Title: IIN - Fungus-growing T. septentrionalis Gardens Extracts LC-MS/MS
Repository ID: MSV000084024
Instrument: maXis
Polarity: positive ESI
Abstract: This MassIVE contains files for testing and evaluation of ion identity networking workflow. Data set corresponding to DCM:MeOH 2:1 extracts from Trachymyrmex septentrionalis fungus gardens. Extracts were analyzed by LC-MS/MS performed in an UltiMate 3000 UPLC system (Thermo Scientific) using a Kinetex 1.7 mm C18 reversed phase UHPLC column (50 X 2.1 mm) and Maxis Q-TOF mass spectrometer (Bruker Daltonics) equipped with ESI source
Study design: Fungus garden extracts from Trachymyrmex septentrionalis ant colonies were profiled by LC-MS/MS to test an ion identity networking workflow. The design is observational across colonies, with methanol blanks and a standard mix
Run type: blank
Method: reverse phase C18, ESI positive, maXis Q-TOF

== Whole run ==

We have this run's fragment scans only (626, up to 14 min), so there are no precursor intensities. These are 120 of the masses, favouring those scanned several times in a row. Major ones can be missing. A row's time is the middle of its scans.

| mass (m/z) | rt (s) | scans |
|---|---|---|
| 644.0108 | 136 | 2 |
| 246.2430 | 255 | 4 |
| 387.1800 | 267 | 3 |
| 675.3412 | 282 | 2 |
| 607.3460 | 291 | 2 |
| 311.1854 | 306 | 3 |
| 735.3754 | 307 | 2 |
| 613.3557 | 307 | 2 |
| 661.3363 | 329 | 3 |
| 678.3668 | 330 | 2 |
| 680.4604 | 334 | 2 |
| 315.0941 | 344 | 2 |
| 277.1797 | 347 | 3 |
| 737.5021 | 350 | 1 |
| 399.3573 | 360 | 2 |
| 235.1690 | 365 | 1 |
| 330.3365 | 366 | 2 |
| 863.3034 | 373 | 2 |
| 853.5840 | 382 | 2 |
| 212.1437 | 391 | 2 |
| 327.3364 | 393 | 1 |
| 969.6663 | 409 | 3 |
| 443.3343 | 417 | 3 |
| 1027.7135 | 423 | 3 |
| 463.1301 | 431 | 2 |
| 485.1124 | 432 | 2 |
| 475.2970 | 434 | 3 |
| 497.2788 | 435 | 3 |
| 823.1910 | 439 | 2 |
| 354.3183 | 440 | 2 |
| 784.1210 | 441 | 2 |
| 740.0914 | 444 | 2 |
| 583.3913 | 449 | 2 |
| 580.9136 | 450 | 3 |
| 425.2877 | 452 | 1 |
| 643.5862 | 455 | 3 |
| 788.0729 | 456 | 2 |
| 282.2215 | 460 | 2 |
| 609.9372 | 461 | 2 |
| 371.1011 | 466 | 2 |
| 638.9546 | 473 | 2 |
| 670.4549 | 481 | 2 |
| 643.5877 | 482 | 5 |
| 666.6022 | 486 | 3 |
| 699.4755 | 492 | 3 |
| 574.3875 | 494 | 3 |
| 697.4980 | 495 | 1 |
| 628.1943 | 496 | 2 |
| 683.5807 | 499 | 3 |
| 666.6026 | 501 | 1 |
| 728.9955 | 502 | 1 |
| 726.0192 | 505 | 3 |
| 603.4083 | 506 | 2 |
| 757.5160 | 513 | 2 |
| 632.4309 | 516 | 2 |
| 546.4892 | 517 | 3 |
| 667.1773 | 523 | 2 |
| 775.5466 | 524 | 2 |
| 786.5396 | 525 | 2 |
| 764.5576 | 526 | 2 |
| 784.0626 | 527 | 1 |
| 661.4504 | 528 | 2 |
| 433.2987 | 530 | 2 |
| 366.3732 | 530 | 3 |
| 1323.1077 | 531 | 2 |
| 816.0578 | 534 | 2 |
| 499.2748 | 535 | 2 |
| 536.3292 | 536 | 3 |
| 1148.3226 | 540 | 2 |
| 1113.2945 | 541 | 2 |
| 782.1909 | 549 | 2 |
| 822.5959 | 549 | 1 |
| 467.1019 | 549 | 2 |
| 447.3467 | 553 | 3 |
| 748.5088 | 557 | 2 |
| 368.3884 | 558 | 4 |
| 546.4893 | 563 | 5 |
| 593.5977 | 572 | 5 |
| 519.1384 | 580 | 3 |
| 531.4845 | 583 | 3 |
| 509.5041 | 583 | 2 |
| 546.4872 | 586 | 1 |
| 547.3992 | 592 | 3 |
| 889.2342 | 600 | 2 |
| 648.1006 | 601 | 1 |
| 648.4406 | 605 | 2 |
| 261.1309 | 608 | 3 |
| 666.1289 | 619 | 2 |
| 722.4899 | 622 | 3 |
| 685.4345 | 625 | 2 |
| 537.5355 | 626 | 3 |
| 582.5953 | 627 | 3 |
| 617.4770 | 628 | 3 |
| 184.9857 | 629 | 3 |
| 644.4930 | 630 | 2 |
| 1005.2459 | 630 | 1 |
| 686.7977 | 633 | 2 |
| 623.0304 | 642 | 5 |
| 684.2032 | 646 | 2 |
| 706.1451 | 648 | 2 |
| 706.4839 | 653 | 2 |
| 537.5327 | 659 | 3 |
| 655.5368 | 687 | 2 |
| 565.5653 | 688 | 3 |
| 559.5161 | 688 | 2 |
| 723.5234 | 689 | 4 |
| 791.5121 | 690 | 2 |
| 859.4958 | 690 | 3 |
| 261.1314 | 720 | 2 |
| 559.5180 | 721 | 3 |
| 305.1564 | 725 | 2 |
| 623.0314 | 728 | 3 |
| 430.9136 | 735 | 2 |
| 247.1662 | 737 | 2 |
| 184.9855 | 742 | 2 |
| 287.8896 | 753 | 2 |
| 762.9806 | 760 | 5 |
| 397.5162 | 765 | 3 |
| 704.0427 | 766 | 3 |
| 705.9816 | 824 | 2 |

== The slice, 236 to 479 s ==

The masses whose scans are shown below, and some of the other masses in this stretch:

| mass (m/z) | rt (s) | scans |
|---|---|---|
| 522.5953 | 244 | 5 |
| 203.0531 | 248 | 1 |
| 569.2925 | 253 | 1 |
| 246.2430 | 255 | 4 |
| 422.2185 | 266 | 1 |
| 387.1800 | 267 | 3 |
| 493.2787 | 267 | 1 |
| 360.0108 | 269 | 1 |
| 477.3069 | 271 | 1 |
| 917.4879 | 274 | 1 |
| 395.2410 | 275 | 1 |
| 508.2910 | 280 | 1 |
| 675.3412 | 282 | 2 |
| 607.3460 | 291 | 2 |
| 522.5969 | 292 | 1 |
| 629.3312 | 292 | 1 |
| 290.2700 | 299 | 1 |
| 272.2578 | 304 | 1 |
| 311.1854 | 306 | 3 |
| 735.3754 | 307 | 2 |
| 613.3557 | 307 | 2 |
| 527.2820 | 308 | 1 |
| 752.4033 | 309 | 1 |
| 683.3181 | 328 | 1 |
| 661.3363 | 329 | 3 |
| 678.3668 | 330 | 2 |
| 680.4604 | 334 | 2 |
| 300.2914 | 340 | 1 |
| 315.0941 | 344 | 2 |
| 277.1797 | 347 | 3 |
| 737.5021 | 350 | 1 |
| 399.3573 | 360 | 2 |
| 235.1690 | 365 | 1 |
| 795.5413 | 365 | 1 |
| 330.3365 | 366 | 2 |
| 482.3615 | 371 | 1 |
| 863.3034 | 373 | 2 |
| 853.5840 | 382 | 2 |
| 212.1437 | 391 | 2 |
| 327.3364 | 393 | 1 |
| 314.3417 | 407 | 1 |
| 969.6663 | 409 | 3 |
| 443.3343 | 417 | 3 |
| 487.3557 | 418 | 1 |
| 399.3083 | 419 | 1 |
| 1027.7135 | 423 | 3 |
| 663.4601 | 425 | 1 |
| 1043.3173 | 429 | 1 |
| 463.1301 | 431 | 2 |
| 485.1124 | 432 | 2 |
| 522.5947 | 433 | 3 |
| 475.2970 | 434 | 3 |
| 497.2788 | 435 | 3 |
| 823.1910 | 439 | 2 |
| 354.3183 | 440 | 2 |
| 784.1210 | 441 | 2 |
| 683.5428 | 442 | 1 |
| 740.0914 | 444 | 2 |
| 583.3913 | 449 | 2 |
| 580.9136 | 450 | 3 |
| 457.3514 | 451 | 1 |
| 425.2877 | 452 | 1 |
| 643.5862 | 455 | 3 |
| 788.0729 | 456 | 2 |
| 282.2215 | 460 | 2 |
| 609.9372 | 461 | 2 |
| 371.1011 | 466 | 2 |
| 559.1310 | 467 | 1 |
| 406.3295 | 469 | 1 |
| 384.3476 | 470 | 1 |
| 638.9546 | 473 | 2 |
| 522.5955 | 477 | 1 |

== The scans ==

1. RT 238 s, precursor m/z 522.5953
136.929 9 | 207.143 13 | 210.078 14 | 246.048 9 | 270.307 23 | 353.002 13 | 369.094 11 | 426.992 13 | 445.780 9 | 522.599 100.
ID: Tentative composition C36H76N+. This scan alone may not settle the call.

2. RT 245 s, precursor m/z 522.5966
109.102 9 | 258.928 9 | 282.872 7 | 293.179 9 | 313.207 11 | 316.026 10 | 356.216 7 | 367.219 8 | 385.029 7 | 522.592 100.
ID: Tentative composition C36H76N+.

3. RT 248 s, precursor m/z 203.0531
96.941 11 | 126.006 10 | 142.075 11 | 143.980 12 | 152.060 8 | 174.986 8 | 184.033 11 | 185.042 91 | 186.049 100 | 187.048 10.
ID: Diphenylsulfoxide, [O-][S+](c1ccccc1)c1ccccc1; C12H10OS, [M+H]+. No standard was run. Estimated probability 1.00.
Peak formulas, by exact mass:
185.042: C12H9S+ (loss of H2O)
Ranked candidates for C12H10OS [M+H]+:
Diphenylsulfoxide, [O-][S+](c1ccccc1)c1ccccc1 1.00
not listed 0.00

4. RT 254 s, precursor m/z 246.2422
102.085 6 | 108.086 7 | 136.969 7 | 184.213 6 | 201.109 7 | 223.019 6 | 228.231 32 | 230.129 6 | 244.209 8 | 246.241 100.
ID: C14H32NO2+; most likely C14H31NO2 as [M+H]+. No structure assigned.

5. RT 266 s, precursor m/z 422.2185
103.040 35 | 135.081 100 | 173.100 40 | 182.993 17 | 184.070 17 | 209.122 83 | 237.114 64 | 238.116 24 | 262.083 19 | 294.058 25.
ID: Tentative composition C22H32NO7+.

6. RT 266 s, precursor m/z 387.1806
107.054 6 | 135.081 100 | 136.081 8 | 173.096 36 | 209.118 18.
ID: The ion is C22H27O6+. Estimated probability 0.98. Likely class: Benzene and substituted derivatives.
Peak formulas, by exact mass:
135.081: C9H11O+
173.096: C12H13O+
209.118: C12H17O3+ (loss of C10H10O3)
Ranked candidates for C22H26O6 [M+H]+:
CC(C)(c1ccc(OCC(O)COC=O)cc1)c1ccc(OCC2CO2)cc1 0.13
CC(C)(c1ccc(OCC(O)CO)cc1)c1ccc(OCC2CC(=O)O2)cc1 (in silico) 0.04
not listed 0.83

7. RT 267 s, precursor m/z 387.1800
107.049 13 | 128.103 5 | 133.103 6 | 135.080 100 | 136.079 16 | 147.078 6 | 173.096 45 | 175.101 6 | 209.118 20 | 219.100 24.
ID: The ion is C22H27O6+. Estimated probability 0.98. Likely class: Benzene and substituted derivatives.
Peak formulas, by exact mass:
107.049: C7H7O+
135.080: C9H11O+
173.096: C12H13O+
209.118: C12H17O3+ (loss of C10H10O3)
219.100: C13H15O3+ (loss of C9H12O3)
Ranked candidates for C22H26O6 [M+H]+:
CC(C)(c1ccc(OCC(O)COC=O)cc1)c1ccc(OCC2CO2)cc1 0.13
CC(C)(c1ccc(OCC(O)CO)cc1)c1ccc(OCC2CC(=O)O2)cc1 (in silico) 0.04
not listed 0.83

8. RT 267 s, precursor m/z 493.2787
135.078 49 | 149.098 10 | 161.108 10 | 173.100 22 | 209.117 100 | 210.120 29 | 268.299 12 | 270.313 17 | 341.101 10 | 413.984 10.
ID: The ion is C27H41O8+. This scan alone may not settle the call. Some main peaks are unassigned, so the spectrum may be mixed.

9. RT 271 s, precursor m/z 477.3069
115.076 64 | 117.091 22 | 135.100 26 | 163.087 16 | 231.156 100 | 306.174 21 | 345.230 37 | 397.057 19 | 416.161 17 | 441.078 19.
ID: Tentative composition C24H45O9+. Some main peaks are unassigned, so the spectrum may be mixed.

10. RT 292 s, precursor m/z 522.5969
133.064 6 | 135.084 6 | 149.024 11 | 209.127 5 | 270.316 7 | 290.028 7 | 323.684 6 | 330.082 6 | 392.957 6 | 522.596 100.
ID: Tentative composition C36H76N+.

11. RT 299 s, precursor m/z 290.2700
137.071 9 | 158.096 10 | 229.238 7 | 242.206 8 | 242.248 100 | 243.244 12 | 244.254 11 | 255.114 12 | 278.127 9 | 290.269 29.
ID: Tentative composition C16H36NO3+. This scan alone may not settle the call. Estimated probability 0.77.
Peak formulas, by exact mass:
242.248: C15H32NO+ (loss of CH4O2)
290.269: C16H36NO3+ (precursor)

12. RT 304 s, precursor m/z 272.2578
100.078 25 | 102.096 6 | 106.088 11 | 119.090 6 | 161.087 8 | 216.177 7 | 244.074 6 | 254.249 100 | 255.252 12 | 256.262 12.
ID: C16H34NO2+; most likely C16H33NO2 as [M+H]+. No structure assigned. Estimated probability 0.81.
Peak formulas, by exact mass:
254.249: C16H32NO+ (loss of H2O)

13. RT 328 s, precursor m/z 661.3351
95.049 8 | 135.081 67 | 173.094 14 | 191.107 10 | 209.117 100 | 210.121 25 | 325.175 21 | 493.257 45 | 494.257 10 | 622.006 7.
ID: Tentatively CC(C)(c1ccc(OCC(O)CO)cc1)c1ccc(OCC(O)COc2ccc(C(C)(C)c3ccc(OCC(O)CO)cc3)cc2)cc1 (C39H48O9, [M+H]+). Estimated probability 0.62. Likely class: Benzene and substituted derivatives.
Peak formulas, by exact mass:
95.049: C6H7O+
135.081: C9H11O+
173.094: C12H13O+
191.107: C12H15O2+
209.117: C12H17O3+
493.257: C30H37O6+ (loss of C9H12O3)
Ranked candidates for C39H48O9 [M+H]+:
CC(C)(c1ccc(OCC(O)CO)cc1)c1ccc(OCC(O)COc2ccc(C(C)(C)c3ccc(OCC(O)CO)cc3)cc2)cc1 0.62
COC(O)COc1ccc(C(C)(C)c2ccc(OCC(O)COc3ccc(C(C)(C)c4ccc(OCC(O)OC)cc4)cc3)cc2)cc1 0.11
not listed 0.27

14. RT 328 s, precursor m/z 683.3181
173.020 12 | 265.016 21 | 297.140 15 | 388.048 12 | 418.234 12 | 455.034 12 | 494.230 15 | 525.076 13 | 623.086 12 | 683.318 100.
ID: Appears at about the same time as scan 13, and together they fit one molecule, C39H48O9, as [M+H]+ there and [M+Na]+ here. The ion is then C39H48NaO9+.

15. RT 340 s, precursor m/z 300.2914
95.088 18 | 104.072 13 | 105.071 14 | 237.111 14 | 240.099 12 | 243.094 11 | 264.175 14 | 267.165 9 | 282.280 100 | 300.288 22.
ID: C18H38NO2+; most likely C18H37NO2 as [M+H]+. No structure assigned. Estimated probability 0.76.
Peak formulas, by exact mass:
104.072: C4H10NO2+ (loss of C14H28)
105.071: C8H9+
282.280: C18H36NO+ (loss of H2O)
300.288: C18H38NO2+ (precursor)

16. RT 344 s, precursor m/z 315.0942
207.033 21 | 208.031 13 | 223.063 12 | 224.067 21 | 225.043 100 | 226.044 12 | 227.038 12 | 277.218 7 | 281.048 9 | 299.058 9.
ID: Reads as siloxane background ion. Estimated probability 0.95.

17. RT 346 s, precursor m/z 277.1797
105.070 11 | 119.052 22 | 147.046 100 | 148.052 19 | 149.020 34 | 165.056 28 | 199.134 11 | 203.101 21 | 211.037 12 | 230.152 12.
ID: C17H25O3+; most likely C17H24O3 as [M+H]+. No structure assigned. Some main peaks are unassigned, so the spectrum may be mixed.

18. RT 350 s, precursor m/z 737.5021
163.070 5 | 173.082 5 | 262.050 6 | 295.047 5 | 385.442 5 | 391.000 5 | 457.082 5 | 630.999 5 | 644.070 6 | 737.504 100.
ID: Tentative composition C36H74NaO13+. Another ion of the same compound would help confirm this.

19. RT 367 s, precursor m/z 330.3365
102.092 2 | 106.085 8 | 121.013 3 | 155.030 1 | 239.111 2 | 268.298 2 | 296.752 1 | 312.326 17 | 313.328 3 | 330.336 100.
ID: The ion is C20H44NO2+. Estimated probability 0.95.
Peak formulas, by exact mass:
102.092: C5H12NO+
106.085: C4H12NO2+
268.298: C18H38N+ (loss of C2H6O2)
312.326: C20H42NO+ (loss of H2O)
330.336: C20H44NO2+ (precursor)

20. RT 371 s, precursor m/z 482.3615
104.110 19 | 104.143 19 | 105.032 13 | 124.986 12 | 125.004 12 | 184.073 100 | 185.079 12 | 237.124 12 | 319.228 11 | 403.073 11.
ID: Tentative formulas, best first: C24H53NO6P+, score 0.13.

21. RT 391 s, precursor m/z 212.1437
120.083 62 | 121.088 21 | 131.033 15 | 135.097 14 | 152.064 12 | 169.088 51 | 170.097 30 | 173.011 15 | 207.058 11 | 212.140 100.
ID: Losses from the precursor: C3H6 to 170.097. Low-mass fragments fit 170.097 C12H12N+.

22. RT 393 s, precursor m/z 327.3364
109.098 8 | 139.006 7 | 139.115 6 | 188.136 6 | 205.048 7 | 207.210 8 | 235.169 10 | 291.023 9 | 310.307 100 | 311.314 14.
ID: The ion is C20H43N2O+.

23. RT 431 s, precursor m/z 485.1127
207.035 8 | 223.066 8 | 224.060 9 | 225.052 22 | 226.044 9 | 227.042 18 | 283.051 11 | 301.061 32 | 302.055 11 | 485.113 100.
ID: The ion is C23H21F3N2NaO3S+. Another ion of the same compound would help confirm this. Estimated probability 0.90.

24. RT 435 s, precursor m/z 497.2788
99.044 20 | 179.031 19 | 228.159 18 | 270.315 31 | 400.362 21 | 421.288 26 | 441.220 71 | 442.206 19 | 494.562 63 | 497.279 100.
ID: The ion is C28H43NaO4P+. Another ion of the same compound would help confirm this.

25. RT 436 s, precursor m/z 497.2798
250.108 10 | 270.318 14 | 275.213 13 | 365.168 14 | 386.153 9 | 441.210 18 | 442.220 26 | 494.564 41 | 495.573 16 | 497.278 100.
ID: The ion is C28H43NaO4P+. Another ion of the same compound would help confirm this.

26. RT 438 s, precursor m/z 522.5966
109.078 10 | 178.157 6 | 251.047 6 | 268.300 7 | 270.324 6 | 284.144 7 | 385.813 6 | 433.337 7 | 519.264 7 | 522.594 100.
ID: Tentative composition C36H76N+.

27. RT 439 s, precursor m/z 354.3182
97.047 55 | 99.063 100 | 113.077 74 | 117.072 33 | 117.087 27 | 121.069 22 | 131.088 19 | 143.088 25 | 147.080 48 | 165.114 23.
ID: Unassigned.

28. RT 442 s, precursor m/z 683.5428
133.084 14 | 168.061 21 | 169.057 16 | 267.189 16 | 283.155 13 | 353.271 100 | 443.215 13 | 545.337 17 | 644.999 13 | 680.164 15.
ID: The ion is C38H76NaO8+. Another ion of the same compound would help confirm this.

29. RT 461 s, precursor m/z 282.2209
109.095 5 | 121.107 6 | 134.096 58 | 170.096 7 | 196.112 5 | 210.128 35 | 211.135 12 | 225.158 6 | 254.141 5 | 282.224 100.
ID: Tentative formulas, best first: C20H28N+, score 0.88. If right, neutral C20H27N, [M+H]+. If C20H28N+: fragments: 210.128 C15H16N+, 196.112 C14H14N+, 170.096 C12H12N+, 134.096 C9H12N+.

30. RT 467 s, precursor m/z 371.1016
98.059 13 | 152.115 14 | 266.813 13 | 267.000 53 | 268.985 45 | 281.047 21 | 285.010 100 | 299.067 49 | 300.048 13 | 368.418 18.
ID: Reads as siloxane background ion. This scan alone may not settle the call. Estimated probability 0.93.

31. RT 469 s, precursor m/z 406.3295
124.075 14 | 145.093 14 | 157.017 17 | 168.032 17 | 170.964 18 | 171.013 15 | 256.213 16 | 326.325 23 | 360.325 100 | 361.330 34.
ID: Tentative composition C23H45NNaO3+. Another ion of the same compound would help confirm this. Estimated probability 0.87.
Peak formulas, by exact mass:
124.075: C7H10NO+
360.325: C22H43NNaO+ (loss of CH2O2)

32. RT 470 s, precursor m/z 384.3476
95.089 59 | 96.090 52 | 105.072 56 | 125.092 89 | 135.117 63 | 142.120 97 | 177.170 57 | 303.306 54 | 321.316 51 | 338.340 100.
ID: Tentative composition C23H46NO3+. Some main peaks are unassigned, so the spectrum may be mixed.

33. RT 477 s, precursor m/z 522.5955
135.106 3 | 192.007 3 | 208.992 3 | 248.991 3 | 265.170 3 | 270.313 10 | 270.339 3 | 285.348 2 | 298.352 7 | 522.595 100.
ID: Tentative composition C36H76N+.

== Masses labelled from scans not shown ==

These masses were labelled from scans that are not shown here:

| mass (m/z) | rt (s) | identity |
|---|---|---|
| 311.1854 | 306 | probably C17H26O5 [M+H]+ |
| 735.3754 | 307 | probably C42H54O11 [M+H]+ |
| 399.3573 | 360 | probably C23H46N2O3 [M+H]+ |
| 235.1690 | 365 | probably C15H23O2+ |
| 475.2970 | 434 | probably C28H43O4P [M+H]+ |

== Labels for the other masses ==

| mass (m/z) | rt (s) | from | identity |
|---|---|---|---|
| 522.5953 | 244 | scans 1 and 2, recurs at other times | tentatively C36H76N+ (perhaps background, or a peak's tail) |
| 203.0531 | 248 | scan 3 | Diphenylsulfoxide, C12H10OS [M+H]+, usually a lab contaminant |
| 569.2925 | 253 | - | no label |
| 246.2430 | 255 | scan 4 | probably C14H31NO2 [M+H]+ |
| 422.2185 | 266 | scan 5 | tentatively C22H32NO7+ |
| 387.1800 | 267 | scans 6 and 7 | C22H27O6+ |
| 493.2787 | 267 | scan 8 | probably C27H41O8+ (the spectrum may be mixed) |
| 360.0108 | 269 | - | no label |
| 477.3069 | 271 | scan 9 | tentatively C24H45O9+ (the spectrum may be mixed) |
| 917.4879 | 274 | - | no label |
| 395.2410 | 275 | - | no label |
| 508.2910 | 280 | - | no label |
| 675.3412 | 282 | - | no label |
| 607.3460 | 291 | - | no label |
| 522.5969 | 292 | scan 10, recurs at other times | tentatively C36H76N+ (perhaps background, or a peak's tail) |
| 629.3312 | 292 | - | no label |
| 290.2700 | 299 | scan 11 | tentatively C16H36NO3+ |
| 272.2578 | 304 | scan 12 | probably C16H33NO2 [M+H]+ |
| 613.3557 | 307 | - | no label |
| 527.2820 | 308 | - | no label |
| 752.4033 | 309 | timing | probably [M+NH4]+ of the molecule that gives 735.3754 (C42H54O11) |
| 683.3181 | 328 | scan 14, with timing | probably [M+Na]+ of the molecule that gives 661.3363 (C39H48O9), usually a lab contaminant |
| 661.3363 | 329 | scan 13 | tentatively CC(C)(c1ccc(OCC(O)CO)cc1)c1ccc(OCC(O)COc2ccc(C(C)(C)c3ccc(OCC(O)CO)cc3)cc2)cc1, C39H48O9 [M+H]+, usually a lab contaminant |
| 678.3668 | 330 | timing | probably [M+NH4]+ of the molecule that gives 661.3363 (C39H48O9), usually a lab contaminant |
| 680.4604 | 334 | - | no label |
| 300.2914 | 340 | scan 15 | probably C18H37NO2 [M+H]+ |
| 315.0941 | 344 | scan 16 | probably a siloxane background ion |
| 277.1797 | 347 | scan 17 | probably C17H24O3 [M+H]+ (the spectrum may be mixed) |
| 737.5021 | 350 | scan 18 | tentatively C36H74NaO13+ |
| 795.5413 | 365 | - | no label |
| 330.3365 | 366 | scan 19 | C20H44NO2+ |
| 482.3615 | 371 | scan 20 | no label |
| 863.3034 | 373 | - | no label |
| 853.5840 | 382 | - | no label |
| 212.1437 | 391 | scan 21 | no label |
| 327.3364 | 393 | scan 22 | probably C20H43N2O+ |
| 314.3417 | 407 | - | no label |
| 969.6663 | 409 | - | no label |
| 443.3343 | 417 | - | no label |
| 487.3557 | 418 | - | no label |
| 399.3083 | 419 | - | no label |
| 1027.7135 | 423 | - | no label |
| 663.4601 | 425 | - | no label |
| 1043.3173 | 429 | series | likely a PEG-type polymer or detergent, one of a series 44.026 Da apart in neutral mass |
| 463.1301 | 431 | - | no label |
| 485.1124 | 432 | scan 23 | probably C23H21F3N2NaO3S+ |
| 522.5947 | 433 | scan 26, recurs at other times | tentatively C36H76N+ (perhaps background, or a peak's tail) |
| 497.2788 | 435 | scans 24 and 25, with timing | probably [M+Na]+ of the molecule that gives 475.2970 (C28H43O4P) |
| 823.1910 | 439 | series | likely a PEG-type polymer or detergent, one of a series 44.026 Da apart in neutral mass |
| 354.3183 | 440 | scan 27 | no label |
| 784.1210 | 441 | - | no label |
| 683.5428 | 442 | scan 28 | probably C38H76NaO8+ |
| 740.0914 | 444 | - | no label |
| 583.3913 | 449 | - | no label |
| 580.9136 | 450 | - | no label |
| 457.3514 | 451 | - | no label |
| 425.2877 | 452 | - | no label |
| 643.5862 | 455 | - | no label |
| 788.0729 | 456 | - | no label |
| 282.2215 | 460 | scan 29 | no label |
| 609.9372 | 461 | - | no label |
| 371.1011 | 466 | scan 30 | probably a siloxane background ion |
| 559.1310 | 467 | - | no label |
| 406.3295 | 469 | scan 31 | tentatively C23H45NNaO3+ |
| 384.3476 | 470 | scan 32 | tentatively C23H46NO3+ (the spectrum may be mixed) |
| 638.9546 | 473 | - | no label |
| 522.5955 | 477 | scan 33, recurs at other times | tentatively C36H76N+ (perhaps background, or a peak's tail) |

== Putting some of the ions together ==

- At 307 s, 2 masses probably come from one molecule, C42H54O11: 735.3754 [M+H]+ and 752.4033 [M+NH4]+.
- At 329 s, 3 masses probably come from one molecule, tentatively CC(C)(c1ccc(OCC(O)CO)cc1)c1ccc(OCC(O)COc2ccc(C(C)(C)c3ccc(OCC(O)CO)cc3)cc2)cc1 (C39H48O9), usually a lab contaminant: 661.3363 [M+H]+, 683.3181 [M+Na]+ and 678.3668 [M+NH4]+.
- At 434 s, 2 masses probably come from one molecule, C28H43O4P: 475.2970 [M+H]+ and 497.2788 [M+Na]+.